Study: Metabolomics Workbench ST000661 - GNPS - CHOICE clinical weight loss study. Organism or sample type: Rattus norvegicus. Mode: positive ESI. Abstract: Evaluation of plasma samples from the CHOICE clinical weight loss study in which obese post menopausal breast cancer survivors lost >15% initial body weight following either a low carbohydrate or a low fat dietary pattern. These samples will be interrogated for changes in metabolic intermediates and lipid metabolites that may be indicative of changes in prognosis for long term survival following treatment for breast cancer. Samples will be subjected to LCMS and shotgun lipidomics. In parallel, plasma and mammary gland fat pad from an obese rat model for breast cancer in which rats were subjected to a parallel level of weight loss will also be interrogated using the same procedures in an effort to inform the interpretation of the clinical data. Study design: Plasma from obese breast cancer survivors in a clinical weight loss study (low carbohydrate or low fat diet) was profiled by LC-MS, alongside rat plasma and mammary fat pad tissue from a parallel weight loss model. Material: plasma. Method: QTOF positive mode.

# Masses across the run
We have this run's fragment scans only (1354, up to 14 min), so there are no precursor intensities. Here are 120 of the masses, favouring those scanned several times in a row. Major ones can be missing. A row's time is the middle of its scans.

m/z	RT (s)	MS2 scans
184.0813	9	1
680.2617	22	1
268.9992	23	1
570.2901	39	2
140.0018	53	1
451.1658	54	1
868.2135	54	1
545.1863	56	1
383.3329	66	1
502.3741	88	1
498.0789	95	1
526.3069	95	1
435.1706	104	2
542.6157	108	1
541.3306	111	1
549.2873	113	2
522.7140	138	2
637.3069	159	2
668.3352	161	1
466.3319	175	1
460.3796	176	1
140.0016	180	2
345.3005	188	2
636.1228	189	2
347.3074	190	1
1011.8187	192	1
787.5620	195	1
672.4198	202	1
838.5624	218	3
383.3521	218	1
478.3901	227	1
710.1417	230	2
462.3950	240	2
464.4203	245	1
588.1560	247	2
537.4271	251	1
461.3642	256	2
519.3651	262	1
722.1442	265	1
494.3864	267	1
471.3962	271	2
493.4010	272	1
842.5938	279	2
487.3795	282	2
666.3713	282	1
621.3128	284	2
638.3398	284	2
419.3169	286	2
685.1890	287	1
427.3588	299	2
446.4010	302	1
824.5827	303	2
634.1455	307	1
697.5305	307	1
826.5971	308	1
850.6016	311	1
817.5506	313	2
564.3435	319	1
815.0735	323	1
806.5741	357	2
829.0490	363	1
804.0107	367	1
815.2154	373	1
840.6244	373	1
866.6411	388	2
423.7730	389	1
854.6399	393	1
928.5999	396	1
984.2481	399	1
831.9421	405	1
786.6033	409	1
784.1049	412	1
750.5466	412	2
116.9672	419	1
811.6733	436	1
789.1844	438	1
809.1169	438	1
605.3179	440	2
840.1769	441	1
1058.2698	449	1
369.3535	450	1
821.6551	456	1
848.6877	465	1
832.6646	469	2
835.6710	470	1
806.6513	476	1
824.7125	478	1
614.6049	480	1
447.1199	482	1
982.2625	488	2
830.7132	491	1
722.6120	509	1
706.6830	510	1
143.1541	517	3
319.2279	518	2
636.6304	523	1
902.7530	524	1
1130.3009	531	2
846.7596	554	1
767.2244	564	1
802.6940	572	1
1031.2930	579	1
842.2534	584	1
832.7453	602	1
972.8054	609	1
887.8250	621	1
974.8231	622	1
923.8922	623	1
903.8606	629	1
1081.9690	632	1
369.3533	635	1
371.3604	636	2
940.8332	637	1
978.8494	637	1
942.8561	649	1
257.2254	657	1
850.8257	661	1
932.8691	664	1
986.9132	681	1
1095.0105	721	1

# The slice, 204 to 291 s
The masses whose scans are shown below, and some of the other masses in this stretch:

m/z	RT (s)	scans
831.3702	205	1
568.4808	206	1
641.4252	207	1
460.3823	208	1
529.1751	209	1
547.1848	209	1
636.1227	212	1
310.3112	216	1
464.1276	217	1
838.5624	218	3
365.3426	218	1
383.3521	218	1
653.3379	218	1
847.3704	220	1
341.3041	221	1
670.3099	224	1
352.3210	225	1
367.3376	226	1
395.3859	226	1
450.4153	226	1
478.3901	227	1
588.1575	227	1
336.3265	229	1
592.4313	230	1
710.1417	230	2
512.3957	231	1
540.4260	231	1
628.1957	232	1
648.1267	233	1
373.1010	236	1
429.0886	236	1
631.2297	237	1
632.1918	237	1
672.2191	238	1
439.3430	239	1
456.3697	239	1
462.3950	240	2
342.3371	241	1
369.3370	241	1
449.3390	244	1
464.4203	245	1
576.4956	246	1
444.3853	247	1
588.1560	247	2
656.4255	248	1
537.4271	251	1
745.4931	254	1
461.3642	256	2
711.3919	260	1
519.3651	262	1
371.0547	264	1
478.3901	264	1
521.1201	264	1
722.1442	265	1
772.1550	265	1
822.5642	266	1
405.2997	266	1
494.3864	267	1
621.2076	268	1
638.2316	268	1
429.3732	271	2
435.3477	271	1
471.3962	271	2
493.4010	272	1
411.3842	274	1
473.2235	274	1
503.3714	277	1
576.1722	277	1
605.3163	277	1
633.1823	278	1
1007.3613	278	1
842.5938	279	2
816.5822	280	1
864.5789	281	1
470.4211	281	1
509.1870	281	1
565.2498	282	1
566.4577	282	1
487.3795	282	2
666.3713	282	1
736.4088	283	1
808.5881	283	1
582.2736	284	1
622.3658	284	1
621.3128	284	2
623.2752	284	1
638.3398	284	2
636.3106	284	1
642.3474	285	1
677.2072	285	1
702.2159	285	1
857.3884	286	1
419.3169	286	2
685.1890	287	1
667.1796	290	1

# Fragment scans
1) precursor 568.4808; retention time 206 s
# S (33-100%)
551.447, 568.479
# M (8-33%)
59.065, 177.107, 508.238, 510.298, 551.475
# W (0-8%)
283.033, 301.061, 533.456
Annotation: Ion formula probably C30H66NO8+. The call may need more than this one scan.

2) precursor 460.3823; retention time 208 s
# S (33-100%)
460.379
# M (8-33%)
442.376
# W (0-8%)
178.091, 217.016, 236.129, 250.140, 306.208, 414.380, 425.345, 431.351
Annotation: Ion formula probably C29H50NO3+. This scan alone may not settle the call.

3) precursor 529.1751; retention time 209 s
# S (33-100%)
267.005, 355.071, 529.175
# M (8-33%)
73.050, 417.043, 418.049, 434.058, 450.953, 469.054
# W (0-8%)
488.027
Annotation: Likely siloxane background ion. This scan alone may not settle the call. Estimated probability 0.93.

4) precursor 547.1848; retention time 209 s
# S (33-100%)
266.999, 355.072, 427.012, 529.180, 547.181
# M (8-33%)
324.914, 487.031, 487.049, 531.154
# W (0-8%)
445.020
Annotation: Likely siloxane background ion. Estimated probability 0.95.

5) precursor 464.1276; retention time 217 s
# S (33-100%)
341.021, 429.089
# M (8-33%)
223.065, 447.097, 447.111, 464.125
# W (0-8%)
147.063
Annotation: Likely siloxane background ion. Estimated probability 0.95.

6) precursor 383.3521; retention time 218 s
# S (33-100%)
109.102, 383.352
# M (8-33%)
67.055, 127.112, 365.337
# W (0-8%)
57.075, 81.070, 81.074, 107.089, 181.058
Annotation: Composition C24H47O3+; not identified further. Estimated probability 1.00.
Peaks: 383.352 = C24H47O3+ precursor | 127.112 = C8H15O+ | 109.102 = C8H13+ | 81.070 = C6H9+ | 67.055 = C5H7+

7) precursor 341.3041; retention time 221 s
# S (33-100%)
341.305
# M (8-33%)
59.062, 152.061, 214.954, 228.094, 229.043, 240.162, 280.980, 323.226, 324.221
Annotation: No annotation.

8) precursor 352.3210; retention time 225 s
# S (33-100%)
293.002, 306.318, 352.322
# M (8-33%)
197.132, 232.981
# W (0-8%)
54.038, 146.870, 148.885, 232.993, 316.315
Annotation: Ion formula probably C22H42NO2+. This scan alone may not settle the call.

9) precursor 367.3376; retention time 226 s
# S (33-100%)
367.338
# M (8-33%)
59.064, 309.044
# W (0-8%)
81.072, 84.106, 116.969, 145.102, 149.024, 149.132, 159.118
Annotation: Ion formula probably C27H43+.

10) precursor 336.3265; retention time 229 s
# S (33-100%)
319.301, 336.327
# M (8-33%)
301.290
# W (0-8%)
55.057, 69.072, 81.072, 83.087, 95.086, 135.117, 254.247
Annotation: Composition C22H42NO+; not identified further. Estimated probability 0.99.
Peaks: 336.327 = C22H42NO+ precursor | 319.301 = C22H39O+ | 301.290 = C22H37+ | 135.117 = C10H15+ | 95.086 = C7H11+

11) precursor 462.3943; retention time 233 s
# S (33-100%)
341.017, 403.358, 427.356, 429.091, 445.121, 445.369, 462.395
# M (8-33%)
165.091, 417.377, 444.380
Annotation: Composition C29H52NO3+; not identified further. Estimated probability 0.98.
Peaks: 462.395 = C29H52NO3+ precursor | 445.369 = C29H49O3+ | 427.356 = C29H47O2+ | 417.377 = C28H49O2+ | 403.358 = C27H47O2+ | 165.091 = C10H13O2+

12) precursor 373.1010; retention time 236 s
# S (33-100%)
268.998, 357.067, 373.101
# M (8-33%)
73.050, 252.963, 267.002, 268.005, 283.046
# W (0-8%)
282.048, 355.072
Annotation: No annotation.

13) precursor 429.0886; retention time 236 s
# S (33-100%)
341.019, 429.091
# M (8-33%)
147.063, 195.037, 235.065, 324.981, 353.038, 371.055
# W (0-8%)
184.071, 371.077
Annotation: Likely siloxane background ion. Estimated probability 0.95.

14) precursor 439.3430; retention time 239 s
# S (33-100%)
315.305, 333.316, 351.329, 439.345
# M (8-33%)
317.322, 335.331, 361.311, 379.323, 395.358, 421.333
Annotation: Composition C26H47O5+; not identified further. Estimated probability 0.93.
Peaks: 439.345 = C26H47O5+ precursor | 421.333 = C26H45O4+ | 379.323 = C24H43O3+ | 361.311 = C24H41O2+ | 351.329 = C23H43O2+ | 335.331 = C23H43O+ | 333.316 = C23H41O+ | 317.322 = C23H41+ | 315.305 = C23H39+

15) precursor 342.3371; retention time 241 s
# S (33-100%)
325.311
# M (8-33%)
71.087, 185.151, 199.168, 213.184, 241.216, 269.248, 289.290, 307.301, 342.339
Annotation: Ion formula probably C21H44NO2+. Estimated probability 0.86.
Peaks: 342.339 = C21H44NO2+ precursor | 325.311 = C21H41O2+ | 307.301 = C21H39O+ | 289.290 = C21H37+ | 269.248 = C17H33O2+ | 241.216 = C15H29O2+ | 199.168 = C12H23O2+ | 71.087 = C5H11+

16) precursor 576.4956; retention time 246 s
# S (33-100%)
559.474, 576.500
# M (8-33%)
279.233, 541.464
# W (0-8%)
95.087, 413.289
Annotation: C36H66NO4+; most likely C36H62O4 as [M+NH4]+. No structure assigned. Estimated probability 0.96.
Peaks: 576.500 = C36H66NO4+ precursor | 559.474 = C36H63O4+ | 541.464 = C36H61O3+ | 279.233 = C18H31O2+

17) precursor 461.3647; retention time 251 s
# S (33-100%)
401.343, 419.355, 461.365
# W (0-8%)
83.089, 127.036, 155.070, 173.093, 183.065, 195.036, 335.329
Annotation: Composition C29H49O4+; not identified further. Estimated probability 0.97.
Peaks: 461.365 = C29H49O4+ precursor | 419.355 = C27H47O3+ | 401.343 = C27H45O2+ | 335.329 = C23H43O+ | 183.065 = C9H11O4+ | 155.070 = C8H11O3+

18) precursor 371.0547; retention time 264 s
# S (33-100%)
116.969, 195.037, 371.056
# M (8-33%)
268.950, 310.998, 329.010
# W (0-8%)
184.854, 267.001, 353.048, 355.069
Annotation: Likely metal adduct ion. Estimated probability 0.78.

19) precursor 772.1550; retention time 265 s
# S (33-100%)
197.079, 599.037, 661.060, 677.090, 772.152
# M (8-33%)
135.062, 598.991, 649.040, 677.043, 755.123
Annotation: Neutral losses: NH3 to 755.123.

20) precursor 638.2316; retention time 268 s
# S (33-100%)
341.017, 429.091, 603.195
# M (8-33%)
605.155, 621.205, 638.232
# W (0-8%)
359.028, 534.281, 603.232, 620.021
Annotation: Likely siloxane background ion. Estimated probability 0.95.

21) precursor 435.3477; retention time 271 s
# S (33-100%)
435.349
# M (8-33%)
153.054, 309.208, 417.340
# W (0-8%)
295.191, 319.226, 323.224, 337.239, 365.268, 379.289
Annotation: Ion formula probably C27H47O4+. Estimated probability 0.78.
Peaks: 435.349 = C27H47O4+ precursor | 417.340 = C27H45O3+ | 365.268 = C22H37O4+ | 337.239 = C20H33O4+ | 323.224 = C19H31O4+ | 319.226 = C20H31O3+ | 309.208 = C18H29O4+ | 295.191 = C17H27O4+ | 153.054 = C8H9O3+

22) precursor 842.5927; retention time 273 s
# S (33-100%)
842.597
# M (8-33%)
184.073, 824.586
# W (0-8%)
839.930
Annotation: Tentatively the lipid PC O-38:5;O3 (C46H84NO10P, [M+H]+). Estimated probability 0.59.
Peaks: 842.597 = C46H85NO10P+ precursor | 824.586 = C46H83NO9P+ | 184.073 = C5H15NO4P+

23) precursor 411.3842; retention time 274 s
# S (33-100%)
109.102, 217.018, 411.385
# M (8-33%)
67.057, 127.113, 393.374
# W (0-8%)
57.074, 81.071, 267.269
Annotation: Ion formula probably C26H51O3+. Estimated probability 0.58.
Peaks: 411.385 = C26H51O3+ precursor | 393.374 = C26H49O2+ | 267.269 = C18H35O+ | 127.113 = C8H15O+ | 109.102 = C8H13+

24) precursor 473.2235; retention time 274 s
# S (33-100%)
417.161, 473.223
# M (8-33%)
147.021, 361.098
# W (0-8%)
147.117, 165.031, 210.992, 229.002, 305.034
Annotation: Neutral losses: C4H8 to 417.161. Ranked ion formulas (unconfirmed): C23H39O6P2+ 0.26.

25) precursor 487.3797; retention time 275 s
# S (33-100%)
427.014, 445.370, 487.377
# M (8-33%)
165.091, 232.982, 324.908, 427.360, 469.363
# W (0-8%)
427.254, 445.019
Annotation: Ion formula probably C31H51O4+. This scan alone may not settle the call. Estimated probability 0.88.
Peaks: 487.377 = C31H51O4+ precursor | 445.370 = C29H49O3+ | 427.360 = C29H47O2+ | 165.091 = C10H13O2+

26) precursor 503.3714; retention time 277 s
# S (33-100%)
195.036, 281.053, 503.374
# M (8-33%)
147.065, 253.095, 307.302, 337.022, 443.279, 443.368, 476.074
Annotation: Ion formula probably C31H51O5+. This scan alone may not settle the call.

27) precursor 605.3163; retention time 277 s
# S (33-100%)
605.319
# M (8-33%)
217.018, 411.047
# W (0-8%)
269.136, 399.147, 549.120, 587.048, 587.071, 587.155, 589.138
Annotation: Ion formula probably C33H51O6P2+.

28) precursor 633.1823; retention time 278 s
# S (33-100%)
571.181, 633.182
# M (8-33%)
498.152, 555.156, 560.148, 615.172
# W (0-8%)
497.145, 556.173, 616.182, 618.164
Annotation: C27H33F3N2O10P+ fits the precursor's mass; [M+H]+ of C27H32F3N2O10P. Structure not assigned.
Peaks: 633.182 = C27H33F3N2O10P+ precursor | 618.164 = C26H30F3N2O10P+• | 616.182 = C27H32F3N2O9P+• | 615.172 = C27H31F3N2O9P+ | 560.148 = C24H29F2NO10P+

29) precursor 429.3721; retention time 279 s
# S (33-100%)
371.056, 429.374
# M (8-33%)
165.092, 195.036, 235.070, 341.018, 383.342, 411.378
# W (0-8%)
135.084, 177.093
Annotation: Ion formula probably C29H49O2+. This scan alone may not settle the call.

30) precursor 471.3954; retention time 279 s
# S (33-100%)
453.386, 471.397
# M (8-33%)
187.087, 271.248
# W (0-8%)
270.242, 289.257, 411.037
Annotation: Ion formula probably C30H51N2O2+. Estimated probability 0.53.
Peaks: 471.397 = C30H51N2O2+ precursor | 453.386 = C30H49N2O+ | 270.242 = C16H32NO2+ | 187.087 = C11H11N2O+

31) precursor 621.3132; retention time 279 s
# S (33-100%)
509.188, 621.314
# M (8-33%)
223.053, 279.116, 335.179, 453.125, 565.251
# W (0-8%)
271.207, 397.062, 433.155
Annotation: C33H51O7P2+; most likely C33H50O7P2 as [M+H]+. No structure assigned. Estimated probability 0.95. Likely class: Benzene and substituted derivatives.
Peaks: 621.314 = C33H51O7P2+ precursor | 565.251 = C29H43O7P2+ | 509.188 = C25H35O7P2+ | 453.125 = C21H27O7P2+ | 433.155 = C19H31O7P2+ | 397.062 = C17H19O7P2+ | 271.207 = C19H27O+ | 223.053 = C11H12O3P+

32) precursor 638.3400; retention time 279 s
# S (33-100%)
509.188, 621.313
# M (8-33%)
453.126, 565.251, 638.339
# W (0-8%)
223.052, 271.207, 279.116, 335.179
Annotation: Comes out with scan 31, and together they fit one molecule, C33H50O7P2, as [M+H]+ there and [M+NH4]+ here. The ion is then C33H54NO7P2+.
Chance of each structure for C33H50O7P2 [M+NH4]+: CC(C)(C)c1ccc(OP2OCC3(CO2)COP(=O)(Oc2ccc(C(C)(C)C)cc2C(C)(C)C)OC3)c(C(C)(C)C)c1 (0.39) | other (0.61)
Peaks: 638.339 = C33H54NO7P2+ precursor | 621.313 = C33H51O7P2+ | 565.251 = C29H43O7P2+ | 509.188 = C25H35O7P2+ | 453.126 = C21H27O7P2+ | 271.207 = C19H27O+ | 223.052 = C11H12O3P+

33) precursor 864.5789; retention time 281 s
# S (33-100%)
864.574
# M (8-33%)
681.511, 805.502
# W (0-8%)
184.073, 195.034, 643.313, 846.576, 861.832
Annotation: Comes out with scan 22, and the two masses fit one molecule, C46H84NO10P, as [M+H]+ there and [M+Na]+ here. So this ion is probably C46H84NNaO10P+.
Peaks: 864.574 = C46H84NNaO10P+ precursor | 805.502 = C43H75NaO10P+

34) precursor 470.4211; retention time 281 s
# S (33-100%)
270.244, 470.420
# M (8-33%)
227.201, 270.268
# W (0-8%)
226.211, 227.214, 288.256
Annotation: C28H56NO4+; most likely C28H55NO4 as [M+H]+. No structure assigned. Estimated probability 0.91. Likely class: Fatty Acyls. This scan alone may not settle the call.
Chance of each structure for C28H55NO4 [M+H]+: 2-[dodecanoyl(2-hydroxyethyl)amino]ethyl dodecanoate, CCCCCCCCCCCC(=O)OCCN(CCO)C(=O)CCCCCCCCCCC (0.38) | 2-(2-dodecanoyloxyethylamino)ethyl dodecanoate, CCCCCCCCCCCC(=O)OCCNCCOC(=O)CCCCCCCCCCC (0.07) | other (0.55)
Peaks: 470.420 = C28H56NO4+ precursor | 270.244 = C16H32NO2+ | 227.201 = C14H27O2+

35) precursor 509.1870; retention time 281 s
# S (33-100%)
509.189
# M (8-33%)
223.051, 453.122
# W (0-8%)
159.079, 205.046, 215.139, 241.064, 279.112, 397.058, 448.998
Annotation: Likely metal adduct ion. Estimated probability 0.66.

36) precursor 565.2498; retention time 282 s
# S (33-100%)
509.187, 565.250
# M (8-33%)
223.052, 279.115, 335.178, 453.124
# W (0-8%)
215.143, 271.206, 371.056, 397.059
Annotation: Ion formula probably C29H43O7P2+. Estimated probability 0.58.
Peaks: 565.250 = C29H43O7P2+ precursor | 509.187 = C25H35O7P2+ | 453.124 = C21H27O7P2+ | 397.059 = C17H19O7P2+ | 279.115 = C15H20O3P+ | 271.206 = C19H27O+ | 223.052 = C11H12O3P+ | 215.143 = C15H19O+

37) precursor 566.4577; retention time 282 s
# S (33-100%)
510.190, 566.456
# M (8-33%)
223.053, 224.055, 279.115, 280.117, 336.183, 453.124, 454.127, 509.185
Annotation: Ion formula probably C30H65NO6P+.

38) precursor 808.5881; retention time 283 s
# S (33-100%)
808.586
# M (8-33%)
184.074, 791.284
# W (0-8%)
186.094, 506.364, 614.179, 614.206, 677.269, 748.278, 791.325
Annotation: [M+H]+ of PC 38:5, C46H82NO8P (rule-based lipid annotation).
Peaks: 808.586 = C46H83NO8P+ precursor | 506.364 = C26H53NO6P+ | 184.074 = C5H15NO4P+

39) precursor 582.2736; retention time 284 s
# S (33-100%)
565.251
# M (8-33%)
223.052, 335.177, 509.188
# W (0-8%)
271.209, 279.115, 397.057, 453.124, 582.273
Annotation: Ion formula probably C29H46NO7P2+. Estimated probability 0.59.
Peaks: 582.273 = C29H46NO7P2+ precursor | 565.251 = C29H43O7P2+ | 509.188 = C25H35O7P2+ | 453.124 = C21H27O7P2+ | 279.115 = C15H20O3P+ | 223.052 = C11H12O3P+

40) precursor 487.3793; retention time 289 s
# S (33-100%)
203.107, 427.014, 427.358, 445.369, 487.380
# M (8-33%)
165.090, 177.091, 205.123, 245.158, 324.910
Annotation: Composition C31H51O4+; not identified further. Estimated probability 0.98.
Peaks: 487.380 = C31H51O4+ precursor | 445.369 = C29H49O3+ | 427.358 = C29H47O2+ | 205.123 = C13H17O2+ | 203.107 = C13H15O2+ | 177.091 = C11H13O2+

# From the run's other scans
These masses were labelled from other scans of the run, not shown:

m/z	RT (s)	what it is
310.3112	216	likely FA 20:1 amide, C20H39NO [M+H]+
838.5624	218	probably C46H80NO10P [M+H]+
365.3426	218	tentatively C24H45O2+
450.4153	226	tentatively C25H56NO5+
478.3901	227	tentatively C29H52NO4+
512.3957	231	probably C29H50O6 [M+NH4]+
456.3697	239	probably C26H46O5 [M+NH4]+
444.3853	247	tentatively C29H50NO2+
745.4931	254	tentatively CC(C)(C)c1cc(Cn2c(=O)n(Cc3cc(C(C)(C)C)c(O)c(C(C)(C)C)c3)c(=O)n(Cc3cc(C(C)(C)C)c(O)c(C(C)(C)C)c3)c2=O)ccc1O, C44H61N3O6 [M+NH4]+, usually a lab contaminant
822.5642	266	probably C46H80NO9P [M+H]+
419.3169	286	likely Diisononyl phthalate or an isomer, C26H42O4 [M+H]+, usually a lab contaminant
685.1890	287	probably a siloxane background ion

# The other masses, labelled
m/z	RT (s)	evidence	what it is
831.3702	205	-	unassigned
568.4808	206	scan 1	tentatively C30H66NO8+
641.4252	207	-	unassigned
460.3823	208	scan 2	tentatively C29H50NO3+
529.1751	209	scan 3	probably a siloxane background ion
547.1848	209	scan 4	probably a siloxane background ion
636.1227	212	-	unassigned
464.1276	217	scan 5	probably a siloxane background ion
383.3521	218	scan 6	C24H47O3+
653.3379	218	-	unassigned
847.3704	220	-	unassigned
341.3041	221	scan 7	unassigned
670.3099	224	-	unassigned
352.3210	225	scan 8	tentatively C22H42NO2+
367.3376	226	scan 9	tentatively C27H43+
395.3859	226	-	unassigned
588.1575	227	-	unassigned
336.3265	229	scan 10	C22H42NO+
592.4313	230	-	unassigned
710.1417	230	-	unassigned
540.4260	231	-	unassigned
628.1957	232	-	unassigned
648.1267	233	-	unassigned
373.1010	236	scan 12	unassigned
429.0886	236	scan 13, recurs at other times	probably a siloxane background ion (perhaps background, or a peak's tail)
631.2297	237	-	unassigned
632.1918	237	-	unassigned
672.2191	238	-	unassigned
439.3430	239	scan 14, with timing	probably [M+H]+ of the molecule that gives 456.3697 (C26H46O5)
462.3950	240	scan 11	C29H52NO3+
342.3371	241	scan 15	tentatively C21H44NO2+
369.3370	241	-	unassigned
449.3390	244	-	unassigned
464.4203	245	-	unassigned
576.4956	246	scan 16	probably C36H62O4 [M+NH4]+
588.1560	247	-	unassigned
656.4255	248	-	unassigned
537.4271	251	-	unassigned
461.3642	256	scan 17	C29H49O4+
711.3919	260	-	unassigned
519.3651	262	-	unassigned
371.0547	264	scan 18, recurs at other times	probably a metal adduct ion (perhaps background, or a peak's tail)
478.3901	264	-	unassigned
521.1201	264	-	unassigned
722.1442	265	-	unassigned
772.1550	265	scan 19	unassigned
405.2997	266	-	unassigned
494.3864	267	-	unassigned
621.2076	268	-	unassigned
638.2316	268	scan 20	probably a siloxane background ion
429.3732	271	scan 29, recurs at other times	tentatively C29H49O2+ (perhaps background, or a peak's tail)
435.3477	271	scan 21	tentatively C27H47O4+
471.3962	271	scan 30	tentatively C30H51N2O2+
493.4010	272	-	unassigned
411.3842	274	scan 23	tentatively C26H51O3+
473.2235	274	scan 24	unassigned
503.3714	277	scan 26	tentatively C31H51O5+
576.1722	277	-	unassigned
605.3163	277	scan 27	tentatively C33H51O6P2+
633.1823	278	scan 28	probably C27H32F3N2O10P [M+H]+
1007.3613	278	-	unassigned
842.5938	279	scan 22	tentatively PC O-38:5;O3, C46H84NO10P [M+H]+
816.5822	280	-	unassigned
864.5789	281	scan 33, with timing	probably [M+Na]+ of the molecule that gives 842.5938 (tentatively PC O-38:5;O3)
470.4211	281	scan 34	probably C28H55NO4 [M+H]+
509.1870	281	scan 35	probably a metal adduct ion
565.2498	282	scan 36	tentatively C29H43O7P2+
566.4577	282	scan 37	tentatively C30H65NO6P+
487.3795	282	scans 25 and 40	tentatively C31H51O4+
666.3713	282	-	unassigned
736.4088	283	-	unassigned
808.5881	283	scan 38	PC 38:5, C46H82NO8P [M+H]+
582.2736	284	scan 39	tentatively C29H46NO7P2+
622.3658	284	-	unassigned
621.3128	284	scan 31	probably C33H50O7P2 [M+H]+
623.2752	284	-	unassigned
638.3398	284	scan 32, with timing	probably [M+NH4]+ of the molecule that gives 621.3128 (C33H50O7P2)
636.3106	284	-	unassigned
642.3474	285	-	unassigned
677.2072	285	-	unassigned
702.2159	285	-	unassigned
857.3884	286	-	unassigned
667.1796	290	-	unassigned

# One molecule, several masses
- At 239 s, 2 masses probably come from one molecule, C26H46O5: 456.3697 [M+NH4]+ and 439.3430 [M+H]+.
- At 279 s, 2 masses probably come from one molecule, tentatively PC O-38:5;O3 (C46H84NO10P): 842.5938 [M+H]+ and 864.5789 [M+Na]+.
- At 284 s, 2 masses probably come from one molecule, C33H50O7P2: 621.3128 [M+H]+ and 638.3398 [M+NH4]+.